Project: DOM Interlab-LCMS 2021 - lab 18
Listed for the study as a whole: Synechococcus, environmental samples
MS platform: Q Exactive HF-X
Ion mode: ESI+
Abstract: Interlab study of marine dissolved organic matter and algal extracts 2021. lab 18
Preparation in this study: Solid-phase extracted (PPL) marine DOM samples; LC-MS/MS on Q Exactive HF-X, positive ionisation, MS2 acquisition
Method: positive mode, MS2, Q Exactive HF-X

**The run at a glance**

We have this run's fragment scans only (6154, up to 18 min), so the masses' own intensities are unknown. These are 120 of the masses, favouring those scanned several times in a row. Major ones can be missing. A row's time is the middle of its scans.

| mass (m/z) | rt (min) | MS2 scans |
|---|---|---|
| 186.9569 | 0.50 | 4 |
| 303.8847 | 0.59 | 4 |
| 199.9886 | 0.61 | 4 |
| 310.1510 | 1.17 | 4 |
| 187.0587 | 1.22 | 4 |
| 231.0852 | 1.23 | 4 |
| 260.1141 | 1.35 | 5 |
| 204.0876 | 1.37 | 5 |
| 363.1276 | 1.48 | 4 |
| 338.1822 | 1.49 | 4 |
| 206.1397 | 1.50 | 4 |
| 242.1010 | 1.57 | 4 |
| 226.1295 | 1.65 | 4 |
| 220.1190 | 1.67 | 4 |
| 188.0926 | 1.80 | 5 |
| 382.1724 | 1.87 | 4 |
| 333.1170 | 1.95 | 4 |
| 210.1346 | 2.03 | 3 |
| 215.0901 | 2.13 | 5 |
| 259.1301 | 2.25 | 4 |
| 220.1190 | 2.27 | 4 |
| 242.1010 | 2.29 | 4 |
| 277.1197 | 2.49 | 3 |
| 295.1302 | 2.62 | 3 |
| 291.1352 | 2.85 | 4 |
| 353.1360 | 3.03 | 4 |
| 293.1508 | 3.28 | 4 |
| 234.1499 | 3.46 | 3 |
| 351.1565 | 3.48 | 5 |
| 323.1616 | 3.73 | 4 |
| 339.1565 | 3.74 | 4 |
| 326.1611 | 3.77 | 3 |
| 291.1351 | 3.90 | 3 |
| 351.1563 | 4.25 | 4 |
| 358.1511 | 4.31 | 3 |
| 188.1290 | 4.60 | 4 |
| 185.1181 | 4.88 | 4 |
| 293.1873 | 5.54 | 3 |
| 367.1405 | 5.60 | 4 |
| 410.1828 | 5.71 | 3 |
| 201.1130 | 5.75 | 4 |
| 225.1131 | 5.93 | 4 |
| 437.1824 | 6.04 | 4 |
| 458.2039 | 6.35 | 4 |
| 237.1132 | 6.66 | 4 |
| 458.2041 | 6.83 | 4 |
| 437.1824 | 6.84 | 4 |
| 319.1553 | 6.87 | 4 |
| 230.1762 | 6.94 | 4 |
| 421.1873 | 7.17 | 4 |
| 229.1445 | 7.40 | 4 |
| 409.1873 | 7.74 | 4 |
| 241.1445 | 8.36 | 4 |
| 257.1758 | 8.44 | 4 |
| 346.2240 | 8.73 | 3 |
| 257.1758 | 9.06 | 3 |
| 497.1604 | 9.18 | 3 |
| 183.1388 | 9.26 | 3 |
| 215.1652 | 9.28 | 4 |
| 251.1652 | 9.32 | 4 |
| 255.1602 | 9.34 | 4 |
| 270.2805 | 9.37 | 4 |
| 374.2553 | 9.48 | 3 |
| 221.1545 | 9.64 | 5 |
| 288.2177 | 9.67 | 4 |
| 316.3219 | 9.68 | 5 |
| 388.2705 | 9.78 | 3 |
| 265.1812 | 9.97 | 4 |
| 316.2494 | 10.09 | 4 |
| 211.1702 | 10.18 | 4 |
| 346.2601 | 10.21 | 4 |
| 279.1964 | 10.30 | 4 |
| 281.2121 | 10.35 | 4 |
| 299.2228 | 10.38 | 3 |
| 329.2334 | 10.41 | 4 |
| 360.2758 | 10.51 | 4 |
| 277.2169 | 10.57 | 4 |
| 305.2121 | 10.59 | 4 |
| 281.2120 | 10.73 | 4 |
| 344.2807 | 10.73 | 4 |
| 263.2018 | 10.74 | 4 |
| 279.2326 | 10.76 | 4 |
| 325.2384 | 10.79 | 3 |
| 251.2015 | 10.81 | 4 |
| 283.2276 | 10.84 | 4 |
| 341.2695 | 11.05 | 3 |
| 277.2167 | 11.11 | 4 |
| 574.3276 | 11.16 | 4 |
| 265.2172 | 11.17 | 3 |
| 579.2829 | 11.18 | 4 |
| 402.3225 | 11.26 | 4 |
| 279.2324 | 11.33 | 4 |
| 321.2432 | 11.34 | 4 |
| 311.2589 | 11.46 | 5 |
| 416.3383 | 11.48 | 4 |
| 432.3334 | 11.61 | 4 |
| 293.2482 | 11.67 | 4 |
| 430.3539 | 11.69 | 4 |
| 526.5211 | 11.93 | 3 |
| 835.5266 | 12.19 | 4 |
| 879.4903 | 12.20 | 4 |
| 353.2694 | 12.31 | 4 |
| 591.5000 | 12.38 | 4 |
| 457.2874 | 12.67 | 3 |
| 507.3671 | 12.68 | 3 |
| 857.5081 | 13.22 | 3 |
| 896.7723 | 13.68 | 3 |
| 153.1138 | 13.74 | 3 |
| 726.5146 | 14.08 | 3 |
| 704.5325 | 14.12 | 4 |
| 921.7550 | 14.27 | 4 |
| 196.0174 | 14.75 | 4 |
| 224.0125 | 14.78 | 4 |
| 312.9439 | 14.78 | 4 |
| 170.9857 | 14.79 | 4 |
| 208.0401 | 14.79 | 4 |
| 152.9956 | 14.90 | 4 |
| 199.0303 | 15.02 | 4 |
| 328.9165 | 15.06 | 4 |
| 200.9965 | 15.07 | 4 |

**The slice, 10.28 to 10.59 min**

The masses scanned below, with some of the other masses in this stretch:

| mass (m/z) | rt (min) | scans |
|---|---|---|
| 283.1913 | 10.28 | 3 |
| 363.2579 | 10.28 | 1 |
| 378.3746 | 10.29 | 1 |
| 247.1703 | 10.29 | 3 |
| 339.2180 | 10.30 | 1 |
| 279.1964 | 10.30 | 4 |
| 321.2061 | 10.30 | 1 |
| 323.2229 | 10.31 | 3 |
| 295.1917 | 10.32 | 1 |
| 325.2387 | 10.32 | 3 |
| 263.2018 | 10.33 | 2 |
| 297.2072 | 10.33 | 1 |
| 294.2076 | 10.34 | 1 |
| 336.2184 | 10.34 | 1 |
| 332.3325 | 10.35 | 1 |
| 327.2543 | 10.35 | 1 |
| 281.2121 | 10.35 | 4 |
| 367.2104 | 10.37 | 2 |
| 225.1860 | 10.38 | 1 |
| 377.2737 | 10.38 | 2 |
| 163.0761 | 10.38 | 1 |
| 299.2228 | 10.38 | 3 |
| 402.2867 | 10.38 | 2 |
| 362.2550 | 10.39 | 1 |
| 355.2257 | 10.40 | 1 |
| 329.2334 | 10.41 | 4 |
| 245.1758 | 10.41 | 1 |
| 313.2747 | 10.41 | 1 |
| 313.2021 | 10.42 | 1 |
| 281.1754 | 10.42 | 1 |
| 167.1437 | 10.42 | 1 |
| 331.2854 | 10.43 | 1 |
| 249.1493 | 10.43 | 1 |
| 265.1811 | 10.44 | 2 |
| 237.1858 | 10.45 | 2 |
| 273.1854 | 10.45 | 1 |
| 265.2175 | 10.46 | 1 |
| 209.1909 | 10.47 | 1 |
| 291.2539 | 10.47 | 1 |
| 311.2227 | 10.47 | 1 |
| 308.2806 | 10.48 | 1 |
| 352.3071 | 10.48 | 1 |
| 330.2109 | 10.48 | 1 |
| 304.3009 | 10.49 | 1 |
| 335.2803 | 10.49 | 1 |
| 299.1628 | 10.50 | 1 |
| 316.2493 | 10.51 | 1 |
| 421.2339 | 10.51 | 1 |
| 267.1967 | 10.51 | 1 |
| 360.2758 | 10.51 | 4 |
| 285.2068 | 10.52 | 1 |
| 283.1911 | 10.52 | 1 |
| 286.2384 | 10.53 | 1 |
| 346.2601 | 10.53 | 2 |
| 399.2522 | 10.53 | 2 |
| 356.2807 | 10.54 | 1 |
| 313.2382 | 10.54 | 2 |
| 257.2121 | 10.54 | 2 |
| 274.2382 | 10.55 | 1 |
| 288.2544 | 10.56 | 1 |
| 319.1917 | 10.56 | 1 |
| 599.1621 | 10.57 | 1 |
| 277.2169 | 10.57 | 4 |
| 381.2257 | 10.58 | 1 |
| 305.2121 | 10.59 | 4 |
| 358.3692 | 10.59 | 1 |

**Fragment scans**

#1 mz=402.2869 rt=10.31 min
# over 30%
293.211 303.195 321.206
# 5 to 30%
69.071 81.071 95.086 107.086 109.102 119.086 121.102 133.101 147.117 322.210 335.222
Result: Ion C21H40NO6+, likely [M+NH4]+ of C21H36O6; structure open. Estimated probability 0.98.
Fragment ions: m/z 69.071 C5H9+ | m/z 81.071 C6H9+ | m/z 95.086 C7H11+ | m/z 107.086 C8H11+ | m/z 109.102 C8H13+ | m/z 119.086 C9H11+ | m/z 133.101 C10H13+ | m/z 147.117 C11H15+ | m/z 293.211 C18H29O3+ | m/z 303.195 C19H27O3+ | m/z 321.206 C19H29O4+ | m/z 335.222 C20H31O4+

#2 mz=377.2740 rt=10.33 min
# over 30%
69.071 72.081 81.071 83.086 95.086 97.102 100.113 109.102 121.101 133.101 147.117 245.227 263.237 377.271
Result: Fragments with one fitting formula: 147.117 C11H15+, 133.101 C10H13+, 109.102 C8H13+, 100.113 C6H14N+, 97.102 C7H13+, 95.086 C7H11+, 83.086 C6H11+, 81.071 C6H9+, 72.081 C4H10N+, 69.071 C5H9+.

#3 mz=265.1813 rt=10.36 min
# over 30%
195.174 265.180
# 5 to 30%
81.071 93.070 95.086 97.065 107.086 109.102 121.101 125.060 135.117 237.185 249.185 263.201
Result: Composition C16H25O3+; not identified further. Estimated probability 1.00.
Fragment ions: m/z 81.071 C6H9+ | m/z 93.070 C7H9+ | m/z 95.086 C7H11+ | m/z 97.065 C6H9O+ | m/z 107.086 C8H11+ | m/z 109.102 C8H13+ | m/z 125.060 C7H9O2+ | m/z 135.117 C10H15+ | m/z 195.174 C13H23O+ | m/z 237.185 C15H25O2+ | m/z 265.180 precursor

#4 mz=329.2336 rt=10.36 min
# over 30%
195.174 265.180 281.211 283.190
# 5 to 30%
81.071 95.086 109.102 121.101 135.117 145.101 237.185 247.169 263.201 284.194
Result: Ion C18H33O5+, likely [M+H]+ of C18H32O5; structure open. Estimated probability 0.87.
Fragment ions: m/z 81.071 C6H9+ | m/z 95.086 C7H11+ | m/z 109.102 C8H13+ | m/z 135.117 C10H15+ | m/z 145.101 C11H13+ | m/z 195.174 C13H23O+ | m/z 237.185 C15H25O2+ | m/z 247.169 C16H23O2+ | m/z 263.201 C17H27O2+ | m/z 265.180 C16H25O3+ | m/z 281.211 C17H29O3+ | m/z 283.190 C16H27O4+

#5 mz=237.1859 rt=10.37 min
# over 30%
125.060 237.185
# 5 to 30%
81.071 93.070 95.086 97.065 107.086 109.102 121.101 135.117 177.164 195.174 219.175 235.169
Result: Composition C15H25O2+; not identified further. Estimated probability 1.00.
Fragment ions: m/z 81.071 C6H9+ | m/z 93.070 C7H9+ | m/z 95.086 C7H11+ | m/z 97.065 C6H9O+ | m/z 107.086 C8H11+ | m/z 109.102 C8H13+ | m/z 125.060 C7H9O2+ | m/z 135.117 C10H15+ | m/z 177.164 C13H21+ | m/z 195.174 C13H23O+ | m/z 219.175 C15H23O+ | m/z 237.185 precursor

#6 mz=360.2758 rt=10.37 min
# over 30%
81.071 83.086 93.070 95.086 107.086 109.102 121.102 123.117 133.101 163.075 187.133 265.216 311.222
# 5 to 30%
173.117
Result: Ion C19H38NO5+, likely [M+NH4]+ of C19H34O5; structure open. Estimated probability 0.93.
Fragment ions: m/z 81.071 C6H9+ | m/z 83.086 C6H11+ | m/z 93.070 C7H9+ | m/z 95.086 C7H11+ | m/z 107.086 C8H11+ | m/z 109.102 C8H13+ | m/z 123.117 C9H15+ | m/z 133.101 C10H13+ | m/z 163.075 C10H11O2+ | m/z 173.117 C9H17O3+ | m/z 187.133 C10H19O3+ | m/z 265.216 C17H29O2+ | m/z 311.222 C18H31O4+

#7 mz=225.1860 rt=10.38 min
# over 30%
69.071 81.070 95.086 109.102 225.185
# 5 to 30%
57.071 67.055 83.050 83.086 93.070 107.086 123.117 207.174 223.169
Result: Composition C14H25O2+; not identified further. Estimated probability 1.00.
Fragment ions: m/z 57.071 C4H9+ | m/z 67.055 C5H7+ | m/z 69.071 C5H9+ | m/z 81.070 C6H9+ | m/z 83.050 C5H7O+ | m/z 83.086 C6H11+ | m/z 93.070 C7H9+ | m/z 95.086 C7H11+ | m/z 107.086 C8H11+ | m/z 109.102 C8H13+ | m/z 123.117 C9H15+ | m/z 207.174 C14H23O+ | m/z 225.185 precursor

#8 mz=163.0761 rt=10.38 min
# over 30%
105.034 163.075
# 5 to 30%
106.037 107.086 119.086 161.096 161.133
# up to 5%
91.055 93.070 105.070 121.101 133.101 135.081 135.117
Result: Composition C10H11O2+; not identified further. Estimated probability 1.00.
Fragment ions: m/z 93.070 C7H9+ | m/z 105.034 C7H5O+ | m/z 105.070 C8H9+ | m/z 107.086 C8H11+ | m/z 119.086 C9H11+ | m/z 163.075 precursor
Ranked candidates for C10H10O2 [M+H]+: Allyl benzoate, C=CCOC(=O)c1ccccc1, p=29% | Benzoylacetone, CC(=O)CC(=O)c1ccccc1, p=5% | something else, p=66%

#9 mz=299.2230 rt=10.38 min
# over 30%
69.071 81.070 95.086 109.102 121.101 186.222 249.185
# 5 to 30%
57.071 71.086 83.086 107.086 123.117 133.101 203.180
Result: Composition C17H31O4+; not identified further. Estimated probability 1.00.
Fragment ions: m/z 57.071 C4H9+ | m/z 69.071 C5H9+ | m/z 71.086 C5H11+ | m/z 81.070 C6H9+ | m/z 83.086 C6H11+ | m/z 95.086 C7H11+ | m/z 107.086 C8H11+ | m/z 109.102 C8H13+ | m/z 123.117 C9H15+ | m/z 133.101 C10H13+ | m/z 203.180 C15H23+ | m/z 249.185 C16H25O2+

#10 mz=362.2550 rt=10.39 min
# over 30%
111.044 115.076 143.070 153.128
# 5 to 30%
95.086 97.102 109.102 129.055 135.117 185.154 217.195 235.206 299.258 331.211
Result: Ion C18H36NO6+, likely [M+NH4]+ of C18H32O6; structure open. Estimated probability 0.95. Likely class: Fatty Acyls.
Fragment ions: m/z 95.086 C7H11+ | m/z 97.102 C7H13+ | m/z 109.102 C8H13+ | m/z 111.044 C6H7O2+ | m/z 115.076 C6H11O2+ | m/z 129.055 C6H9O3+ | m/z 135.117 C10H15+ | m/z 143.070 C7H11O3+ | m/z 153.128 C10H17O+ | m/z 185.154 C11H21O2+ | m/z 217.195 C16H25+ | m/z 235.206 C16H27O+ | m/z 331.211 C17H31O6+

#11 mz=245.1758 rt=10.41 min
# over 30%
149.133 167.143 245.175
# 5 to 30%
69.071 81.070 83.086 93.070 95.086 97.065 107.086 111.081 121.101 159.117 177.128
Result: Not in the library, but it fragments like Dodecanedioic acid (O=C(O)CCCCCCCCCCC(=O)O) offset by +14.0157 = +CH2. 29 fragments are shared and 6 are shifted. Ion C13H25O4+, neutral C13H24O4. Probably one more CH2 (methylated form or homolog); the site is not known.
Fragment ions: m/z 69.071 C5H9+ | m/z 81.070 C6H9+ | m/z 83.086 C6H11+ | m/z 93.070 C7H9+ | m/z 95.086 C7H11+ | m/z 97.065 C6H9O+ | m/z 107.086 C8H11+ | m/z 111.081 C7H11O+ | m/z 149.133 C11H17+ | m/z 159.117 C12H15+ | m/z 167.143 C11H19O+ | m/z 177.128 C12H17O+ | m/z 245.175 precursor

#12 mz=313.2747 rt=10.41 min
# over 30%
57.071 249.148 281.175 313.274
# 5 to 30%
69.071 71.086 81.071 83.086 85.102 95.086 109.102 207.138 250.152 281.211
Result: Ion formula probably C19H37O3+. A better scan would help confirm this.

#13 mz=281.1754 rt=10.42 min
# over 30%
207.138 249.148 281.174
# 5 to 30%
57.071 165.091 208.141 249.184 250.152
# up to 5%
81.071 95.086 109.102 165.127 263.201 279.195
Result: Composition C16H25O4+; not identified further. Estimated probability 1.00.
Fragment ions: m/z 57.071 C4H9+ | m/z 165.091 C10H13O2+ | m/z 165.127 C11H17O+ | m/z 207.138 C13H19O2+ | m/z 249.148 C15H21O3+ | m/z 281.174 precursor

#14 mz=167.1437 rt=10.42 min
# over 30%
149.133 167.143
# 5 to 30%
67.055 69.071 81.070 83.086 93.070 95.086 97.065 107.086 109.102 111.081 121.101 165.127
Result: Level 3: related to the [M+H-2H2O]+ ion of 12-Hydroxy lauric acid, O=C(O)CCCCCCCCCCCO, with -CH2 (-14.0157 Da). 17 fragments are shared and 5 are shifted. That gives C11H19O+. The link is tentative.
Fragment ions: m/z 67.055 C5H7+ | m/z 69.071 C5H9+ | m/z 81.070 C6H9+ | m/z 83.086 C6H11+ | m/z 93.070 C7H9+ | m/z 95.086 C7H11+ | m/z 97.065 C6H9O+ | m/z 107.086 C8H11+ | m/z 109.102 C8H13+ | m/z 111.081 C7H11O+ | m/z 149.133 C11H17+ | m/z 167.143 precursor

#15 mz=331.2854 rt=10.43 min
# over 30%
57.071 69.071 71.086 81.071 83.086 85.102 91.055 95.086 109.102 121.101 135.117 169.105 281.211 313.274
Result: Composition C19H39O4+; not identified further. Estimated probability 1.00.
Fragment ions: m/z 57.071 C4H9+ | m/z 69.071 C5H9+ | m/z 71.086 C5H11+ | m/z 81.071 C6H9+ | m/z 83.086 C6H11+ | m/z 85.102 C6H13+ | m/z 91.055 C7H7+ | m/z 95.086 C7H11+ | m/z 109.102 C8H13+ | m/z 135.117 C10H15+ | m/z 313.274 C19H37O3+

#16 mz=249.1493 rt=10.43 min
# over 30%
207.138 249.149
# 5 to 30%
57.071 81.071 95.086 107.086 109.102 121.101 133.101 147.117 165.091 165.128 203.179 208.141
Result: Composition C15H21O3+; not identified further. Estimated probability 1.00.
Fragment ions: m/z 57.071 C4H9+ | m/z 81.071 C6H9+ | m/z 95.086 C7H11+ | m/z 107.086 C8H11+ | m/z 109.102 C8H13+ | m/z 133.101 C10H13+ | m/z 147.117 C11H15+ | m/z 165.091 C10H13O2+ | m/z 165.128 C11H17O+ | m/z 207.138 C13H19O2+ | m/z 249.149 precursor

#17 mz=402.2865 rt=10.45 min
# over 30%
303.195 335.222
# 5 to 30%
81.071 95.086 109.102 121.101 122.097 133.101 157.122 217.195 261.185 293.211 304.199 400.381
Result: Ion C21H40NO6+, likely [M+NH4]+ of C21H36O6; structure open. Estimated probability 0.94.
Fragment ions: m/z 81.071 C6H9+ | m/z 95.086 C7H11+ | m/z 109.102 C8H13+ | m/z 133.101 C10H13+ | m/z 157.122 C9H17O2+ | m/z 217.195 C16H25+ | m/z 293.211 C18H29O3+ | m/z 303.195 C19H27O3+ | m/z 335.222 C20H31O4+

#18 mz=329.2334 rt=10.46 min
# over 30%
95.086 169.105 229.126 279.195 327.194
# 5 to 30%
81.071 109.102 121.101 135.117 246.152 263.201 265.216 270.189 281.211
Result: Ion C18H33O5+, likely [M+H]+ of C18H32O5; structure open. A better scan would help confirm this. Estimated probability 0.82.
Fragment ions: m/z 81.071 C6H9+ | m/z 95.086 C7H11+ | m/z 109.102 C8H13+ | m/z 135.117 C10H15+ | m/z 263.201 C17H27O2+ | m/z 265.216 C17H29O2+ | m/z 279.195 C17H27O3+ | m/z 281.211 C17H29O3+

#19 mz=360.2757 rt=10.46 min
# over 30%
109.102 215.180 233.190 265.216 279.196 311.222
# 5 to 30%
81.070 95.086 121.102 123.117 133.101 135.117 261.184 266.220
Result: Composition C19H38NO5+; not identified further. Estimated probability 0.99.
Fragment ions: m/z 81.070 C6H9+ | m/z 95.086 C7H11+ | m/z 109.102 C8H13+ | m/z 123.117 C9H15+ | m/z 133.101 C10H13+ | m/z 135.117 C10H15+ | m/z 215.180 C16H23+ | m/z 233.190 C16H25O+ | m/z 261.184 C17H25O2+ | m/z 265.216 C17H29O2+ | m/z 279.196 C17H27O3+ | m/z 311.222 C18H31O4+

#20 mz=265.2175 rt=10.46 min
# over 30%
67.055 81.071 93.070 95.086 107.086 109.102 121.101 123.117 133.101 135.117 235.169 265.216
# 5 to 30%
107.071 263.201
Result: Composition C17H29O2+; not identified further. Estimated probability 1.00. Likely class: Fatty Acyls.
Fragment ions: m/z 67.055 C5H7+ | m/z 81.071 C6H9+ | m/z 93.070 C7H9+ | m/z 95.086 C7H11+ | m/z 107.086 C8H11+ | m/z 109.102 C8H13+ | m/z 123.117 C9H15+ | m/z 133.101 C10H13+ | m/z 135.117 C10H15+ | m/z 235.169 C15H23O2+ | m/z 265.216 precursor

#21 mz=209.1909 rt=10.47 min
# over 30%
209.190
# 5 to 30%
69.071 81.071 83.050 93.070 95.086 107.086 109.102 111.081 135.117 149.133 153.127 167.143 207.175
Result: Composition C14H25O+; not identified further. Estimated probability 1.00.
Fragment ions: m/z 69.071 C5H9+ | m/z 81.071 C6H9+ | m/z 83.050 C5H7O+ | m/z 93.070 C7H9+ | m/z 95.086 C7H11+ | m/z 107.086 C8H11+ | m/z 109.102 C8H13+ | m/z 111.081 C7H11O+ | m/z 135.117 C10H15+ | m/z 149.133 C11H17+ | m/z 153.127 C10H17O+ | m/z 167.143 C11H19O+ | m/z 209.190 precursor

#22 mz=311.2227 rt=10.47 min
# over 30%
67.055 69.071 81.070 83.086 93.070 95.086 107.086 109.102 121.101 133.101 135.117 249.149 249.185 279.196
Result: Composition C18H31O4+; not identified further. Estimated probability 0.99.
Fragment ions: m/z 67.055 C5H7+ | m/z 69.071 C5H9+ | m/z 81.070 C6H9+ | m/z 83.086 C6H11+ | m/z 93.070 C7H9+ | m/z 95.086 C7H11+ | m/z 107.086 C8H11+ | m/z 109.102 C8H13+ | m/z 133.101 C10H13+ | m/z 135.117 C10H15+ | m/z 249.149 C15H21O3+ | m/z 249.185 C16H25O2+ | m/z 279.196 C17H27O3+

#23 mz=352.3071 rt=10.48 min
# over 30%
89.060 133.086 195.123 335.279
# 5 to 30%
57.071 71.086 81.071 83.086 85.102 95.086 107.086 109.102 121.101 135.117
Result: Ion C18H42NO5+, likely [M+NH4]+ of C18H38O5; structure open. Estimated probability 0.94. Likely class: Organooxygen compounds.
Fragment ions: m/z 57.071 C4H9+ | m/z 71.086 C5H11+ | m/z 81.071 C6H9+ | m/z 83.086 C6H11+ | m/z 85.102 C6H13+ | m/z 95.086 C7H11+ | m/z 107.086 C8H11+ | m/z 109.102 C8H13+ | m/z 135.117 C10H15+ | m/z 195.123 C8H19O5+ | m/z 335.279 C18H39O5+
Ranked candidates for C18H38O5 [M+NH4]+: 2-[2-[2-(2-decoxyethoxy)ethoxy]ethoxy]ethanol, CCCCCCCCCCOCCOCCOCCOCCO, p=19% | something else, p=81%

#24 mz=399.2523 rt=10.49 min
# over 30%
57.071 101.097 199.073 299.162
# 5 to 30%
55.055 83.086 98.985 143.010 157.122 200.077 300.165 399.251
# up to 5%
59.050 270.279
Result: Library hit: Tri(butoxyethyl)phosphate; C18H39O7P; [M+H]+; CCCCOCCOP(=O)(OCCOCCCC)OCCOCCCC. Compound class: Organic phosphoric acids and derivatives.
Fragment ions: m/z 55.055 C4H7+ | m/z 57.071 C4H9+ | m/z 59.050 C3H7O+ | m/z 83.086 C6H11+ | m/z 98.985 H4O4P+ | m/z 101.097 C6H13O+ | m/z 143.010 C2H8O5P+ | m/z 199.073 C6H16O5P+ | m/z 299.162 C12H28O6P+ | m/z 399.251 precursor

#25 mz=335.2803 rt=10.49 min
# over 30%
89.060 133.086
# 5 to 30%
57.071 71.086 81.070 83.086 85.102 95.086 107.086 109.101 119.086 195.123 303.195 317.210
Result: Appears at about the same time as scan 23, and the two masses fit one molecule, C18H38O5, as [M+NH4]+ there and [M+H]+ here. That would make the ion C18H39O5+.
Fragment ions: m/z 57.071 C4H9+ | m/z 71.086 C5H11+ | m/z 81.070 C6H9+ | m/z 83.086 C6H11+ | m/z 85.102 C6H13+ | m/z 95.086 C7H11+ | m/z 107.086 C8H11+ | m/z 109.101 C8H13+ | m/z 119.086 C9H11+ | m/z 195.123 C8H19O5+
Ranked candidates for C18H38O5 [M+H]+: 2-[2-[2-(2-decoxyethoxy)ethoxy]ethoxy]ethanol, CCCCCCCCCCOCCOCCOCCOCCO, p=16% | something else, p=84%

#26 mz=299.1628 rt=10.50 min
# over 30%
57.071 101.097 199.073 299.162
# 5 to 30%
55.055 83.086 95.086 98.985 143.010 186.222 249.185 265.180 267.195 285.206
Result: C12H27O6P, [M+H]+: Bis(2-butoxyethyl) hydrogen phosphate or an isomer (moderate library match). O(CCOCCCC)P(=O)(O)OCCOCCCC.
Fragment ions: m/z 55.055 C4H7+ | m/z 57.071 C4H9+ | m/z 83.086 C6H11+ | m/z 98.985 H4O4P+ | m/z 101.097 C6H13O+ | m/z 143.010 C2H8O5P+ | m/z 199.073 C6H16O5P+ | m/z 299.162 precursor

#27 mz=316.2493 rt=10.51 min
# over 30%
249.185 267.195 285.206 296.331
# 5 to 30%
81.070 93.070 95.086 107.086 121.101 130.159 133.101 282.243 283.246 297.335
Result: Composition C17H34NO4+; not identified further. Estimated probability 1.00.
Fragment ions: m/z 81.070 C6H9+ | m/z 93.070 C7H9+ | m/z 95.086 C7H11+ | m/z 107.086 C8H11+ | m/z 133.101 C10H13+ | m/z 249.185 C16H25O2+ | m/z 267.195 C16H27O3+ | m/z 285.206 C16H29O4+

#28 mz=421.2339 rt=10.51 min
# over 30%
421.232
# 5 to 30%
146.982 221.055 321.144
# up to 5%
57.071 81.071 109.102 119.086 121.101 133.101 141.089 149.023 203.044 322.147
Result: Appears at about the same time as scan 24, and the two masses fit one molecule, C18H39O7P, as [M+H]+ there and [M+Na]+ here. The ion is then C18H39NaO7P+.
Fragment ions: m/z 141.089 C6H14NaO2+ | m/z 146.982 C2H5NaO4P+ | m/z 203.044 C6H13NaO4P+ | m/z 221.055 C6H15NaO5P+ | m/z 321.144 C12H27NaO6P+ | m/z 421.232 precursor
Ranked candidates for C18H39O7P [M+Na]+: Tri(butoxyethyl)phosphate, CCCCOCCOP(=O)(OCCOCCCC)OCCOCCCC, p=17% | something else, p=83%

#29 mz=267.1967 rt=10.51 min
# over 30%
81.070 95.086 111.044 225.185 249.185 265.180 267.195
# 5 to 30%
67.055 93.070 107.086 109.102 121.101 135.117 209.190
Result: Composition C16H27O3+; not identified further. Estimated probability 0.99.
Fragment ions: m/z 67.055 C5H7+ | m/z 81.070 C6H9+ | m/z 93.070 C7H9+ | m/z 95.086 C7H11+ | m/z 107.086 C8H11+ | m/z 109.102 C8H13+ | m/z 111.044 C6H7O2+ | m/z 135.117 C10H15+ | m/z 209.190 C14H25O+ | m/z 225.185 C14H25O2+ | m/z 249.185 C16H25O2+ | m/z 267.195 precursor

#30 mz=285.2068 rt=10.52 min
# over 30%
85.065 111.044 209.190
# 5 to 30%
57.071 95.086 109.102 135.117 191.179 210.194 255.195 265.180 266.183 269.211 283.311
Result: Ion C16H29O4+, likely [M+H]+ of C16H28O4; structure open. Estimated probability 0.94.
Fragment ions: m/z 57.071 C4H9+ | m/z 85.065 C5H9O+ | m/z 95.086 C7H11+ | m/z 109.102 C8H13+ | m/z 111.044 C6H7O2+ | m/z 135.117 C10H15+ | m/z 191.179 C14H23+ | m/z 209.190 C14H25O+ | m/z 255.195 C15H27O3+

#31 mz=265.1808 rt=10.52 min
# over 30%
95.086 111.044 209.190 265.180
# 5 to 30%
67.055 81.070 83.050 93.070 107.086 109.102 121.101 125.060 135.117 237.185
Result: Composition C16H25O3+; not identified further. Estimated probability 0.99.
Fragment ions: m/z 67.055 C5H7+ | m/z 81.070 C6H9+ | m/z 83.050 C5H7O+ | m/z 93.070 C7H9+ | m/z 95.086 C7H11+ | m/z 107.086 C8H11+ | m/z 109.102 C8H13+ | m/z 111.044 C6H7O2+ | m/z 125.060 C7H9O2+ | m/z 135.117 C10H15+ | m/z 209.190 C14H25O+ | m/z 237.185 C15H25O2+ | m/z 265.180 precursor

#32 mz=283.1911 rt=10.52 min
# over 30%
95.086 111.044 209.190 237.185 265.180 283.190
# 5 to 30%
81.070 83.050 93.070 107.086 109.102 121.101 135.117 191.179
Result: Composition C16H27O4+; not identified further. Estimated probability 1.00.
Fragment ions: m/z 81.070 C6H9+ | m/z 83.050 C5H7O+ | m/z 93.070 C7H9+ | m/z 95.086 C7H11+ | m/z 107.086 C8H11+ | m/z 109.102 C8H13+ | m/z 111.044 C6H7O2+ | m/z 135.117 C10H15+ | m/z 191.179 C14H23+ | m/z 209.190 C14H25O+ | m/z 237.185 C15H25O2+ | m/z 265.180 C16H25O3+ | m/z 283.190 precursor

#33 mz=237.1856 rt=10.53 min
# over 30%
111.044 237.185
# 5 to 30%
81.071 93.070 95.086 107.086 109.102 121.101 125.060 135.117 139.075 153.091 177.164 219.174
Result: Composition C15H25O2+; not identified further. Estimated probability 1.00.
Fragment ions: m/z 81.071 C6H9+ | m/z 93.070 C7H9+ | m/z 95.086 C7H11+ | m/z 107.086 C8H11+ | m/z 109.102 C8H13+ | m/z 111.044 C6H7O2+ | m/z 125.060 C7H9O2+ | m/z 135.117 C10H15+ | m/z 139.075 C8H11O2+ | m/z 153.091 C9H13O2+ | m/z 177.164 C13H21+ | m/z 219.174 C15H23O+ | m/z 237.185 precursor

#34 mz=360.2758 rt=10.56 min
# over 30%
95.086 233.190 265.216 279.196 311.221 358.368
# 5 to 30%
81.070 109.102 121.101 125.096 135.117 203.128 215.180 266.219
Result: Ion C19H38NO5+, likely [M+NH4]+ of C19H34O5; structure open. Estimated probability 0.97.
Fragment ions: m/z 81.070 C6H9+ | m/z 95.086 C7H11+ | m/z 109.102 C8H13+ | m/z 125.096 C8H13O+ | m/z 135.117 C10H15+ | m/z 203.128 C10H19O4+ | m/z 215.180 C16H23+ | m/z 233.190 C16H25O+ | m/z 265.216 C17H29O2+ | m/z 279.196 C17H27O3+ | m/z 311.221 C18H31O4+

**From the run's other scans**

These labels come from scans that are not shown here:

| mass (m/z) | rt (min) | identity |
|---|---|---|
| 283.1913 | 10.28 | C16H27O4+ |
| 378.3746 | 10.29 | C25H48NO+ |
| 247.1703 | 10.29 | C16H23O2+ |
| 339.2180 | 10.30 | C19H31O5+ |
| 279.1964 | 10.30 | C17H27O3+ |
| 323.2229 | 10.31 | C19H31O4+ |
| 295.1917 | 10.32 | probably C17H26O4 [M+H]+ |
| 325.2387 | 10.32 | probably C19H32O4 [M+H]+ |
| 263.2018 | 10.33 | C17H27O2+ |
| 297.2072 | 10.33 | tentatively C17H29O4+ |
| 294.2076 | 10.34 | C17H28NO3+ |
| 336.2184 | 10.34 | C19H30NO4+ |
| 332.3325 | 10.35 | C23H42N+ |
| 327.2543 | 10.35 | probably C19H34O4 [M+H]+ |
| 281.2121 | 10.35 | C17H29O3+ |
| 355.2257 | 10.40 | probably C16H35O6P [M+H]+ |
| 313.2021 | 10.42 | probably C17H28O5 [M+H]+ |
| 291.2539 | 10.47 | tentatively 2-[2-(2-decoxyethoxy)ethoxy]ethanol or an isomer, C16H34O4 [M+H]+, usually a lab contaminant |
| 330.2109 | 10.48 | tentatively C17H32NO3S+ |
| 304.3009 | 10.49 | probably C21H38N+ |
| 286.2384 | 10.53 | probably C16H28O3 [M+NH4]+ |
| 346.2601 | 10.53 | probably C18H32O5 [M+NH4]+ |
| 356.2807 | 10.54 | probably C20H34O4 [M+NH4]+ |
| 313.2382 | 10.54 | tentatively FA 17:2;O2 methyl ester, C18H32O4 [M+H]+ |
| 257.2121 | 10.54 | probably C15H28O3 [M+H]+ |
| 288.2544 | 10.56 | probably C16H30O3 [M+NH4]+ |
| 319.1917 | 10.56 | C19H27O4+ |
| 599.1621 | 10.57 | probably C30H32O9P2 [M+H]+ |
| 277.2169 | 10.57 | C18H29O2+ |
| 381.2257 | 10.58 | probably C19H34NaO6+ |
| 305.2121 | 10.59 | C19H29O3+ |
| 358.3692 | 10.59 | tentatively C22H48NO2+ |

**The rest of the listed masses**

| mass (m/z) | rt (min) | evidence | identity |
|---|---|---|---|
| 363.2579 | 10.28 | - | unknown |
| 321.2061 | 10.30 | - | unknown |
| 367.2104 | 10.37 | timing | probably [M+Na]+ of the molecule that gives 362.2550 (C18H32O6) |
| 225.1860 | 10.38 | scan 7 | C14H25O2+ |
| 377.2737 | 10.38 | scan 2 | unknown |
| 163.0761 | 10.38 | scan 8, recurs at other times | C10H11O2+ (perhaps background, or a peak's tail) |
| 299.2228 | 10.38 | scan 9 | C17H31O4+ |
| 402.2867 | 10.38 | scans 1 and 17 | probably C21H36O6 [M+NH4]+ |
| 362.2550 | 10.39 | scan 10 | probably C18H32O6 [M+NH4]+ |
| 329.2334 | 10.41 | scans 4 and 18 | probably C18H32O5 [M+H]+ |
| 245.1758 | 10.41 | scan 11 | C13H25O4+ |
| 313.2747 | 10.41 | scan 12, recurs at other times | tentatively C19H37O3+ (perhaps background, or a peak's tail) |
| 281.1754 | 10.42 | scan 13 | C16H25O4+ |
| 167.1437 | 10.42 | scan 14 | C11H19O+ |
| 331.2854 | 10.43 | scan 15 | C19H39O4+ |
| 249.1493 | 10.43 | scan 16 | C15H21O3+ |
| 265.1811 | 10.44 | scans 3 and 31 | C16H25O3+ |
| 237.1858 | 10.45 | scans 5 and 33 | C15H25O2+ |
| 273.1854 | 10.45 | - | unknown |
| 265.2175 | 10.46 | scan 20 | C17H29O2+ |
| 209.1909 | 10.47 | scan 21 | C14H25O+ |
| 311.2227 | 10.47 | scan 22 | C18H31O4+ |
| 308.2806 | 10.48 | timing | probably [M+NH4]+ of the molecule that gives 291.2539 (tentatively 2-[2-(2-decoxyethoxy)ethoxy]ethanol or an isomer), usually a lab contaminant |
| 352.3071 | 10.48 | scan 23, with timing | probably [M+NH4]+ of the molecule that gives 335.2803 (C18H38O5) |
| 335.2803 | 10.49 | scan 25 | probably C18H38O5 [M+H]+ |
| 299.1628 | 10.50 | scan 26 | tentatively Bis(2-butoxyethyl) hydrogen phosphate or an isomer, C12H27O6P [M+H]+, usually a lab contaminant |
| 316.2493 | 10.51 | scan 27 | C17H34NO4+ |
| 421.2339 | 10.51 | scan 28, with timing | probably [M+Na]+ of the molecule that gives 399.2522 (putatively Tri(butoxyethyl)phosphate), usually a lab contaminant |
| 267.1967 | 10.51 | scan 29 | C16H27O3+ |
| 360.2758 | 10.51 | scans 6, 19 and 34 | probably C19H34O5 [M+NH4]+ |
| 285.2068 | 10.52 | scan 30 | probably C16H28O4 [M+H]+ |
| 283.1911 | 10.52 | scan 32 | C16H27O4+ |
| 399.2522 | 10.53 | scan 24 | putatively Tri(butoxyethyl)phosphate, C18H39O7P [M+H]+, usually a lab contaminant |
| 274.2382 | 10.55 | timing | probably [M+NH4]+ of the molecule that gives 257.2121 (C15H28O3) |

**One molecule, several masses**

- At 10.39 min, 2 masses probably come from one molecule, C18H32O6: 362.2550 [M+NH4]+ and 367.2104 [M+Na]+.
- At 10.47 min, 2 masses probably come from one molecule, tentatively 2-[2-(2-decoxyethoxy)ethoxy]ethanol or an isomer (C16H34O4), usually a lab contaminant: 291.2539 [M+H]+ and 308.2806 [M+NH4]+.
- At 10.49 min, 2 masses probably come from one molecule, C18H38O5: 335.2803 [M+H]+ and 352.3071 [M+NH4]+.
- At 10.53 min, 2 masses probably come from one molecule, putatively Tri(butoxyethyl)phosphate (C18H39O7P), usually a lab contaminant: 399.2522 [M+H]+ and 421.2339 [M+Na]+.
- At 10.54 min, 2 masses probably come from one molecule, C15H28O3: 257.2121 [M+H]+ and 274.2382 [M+NH4]+.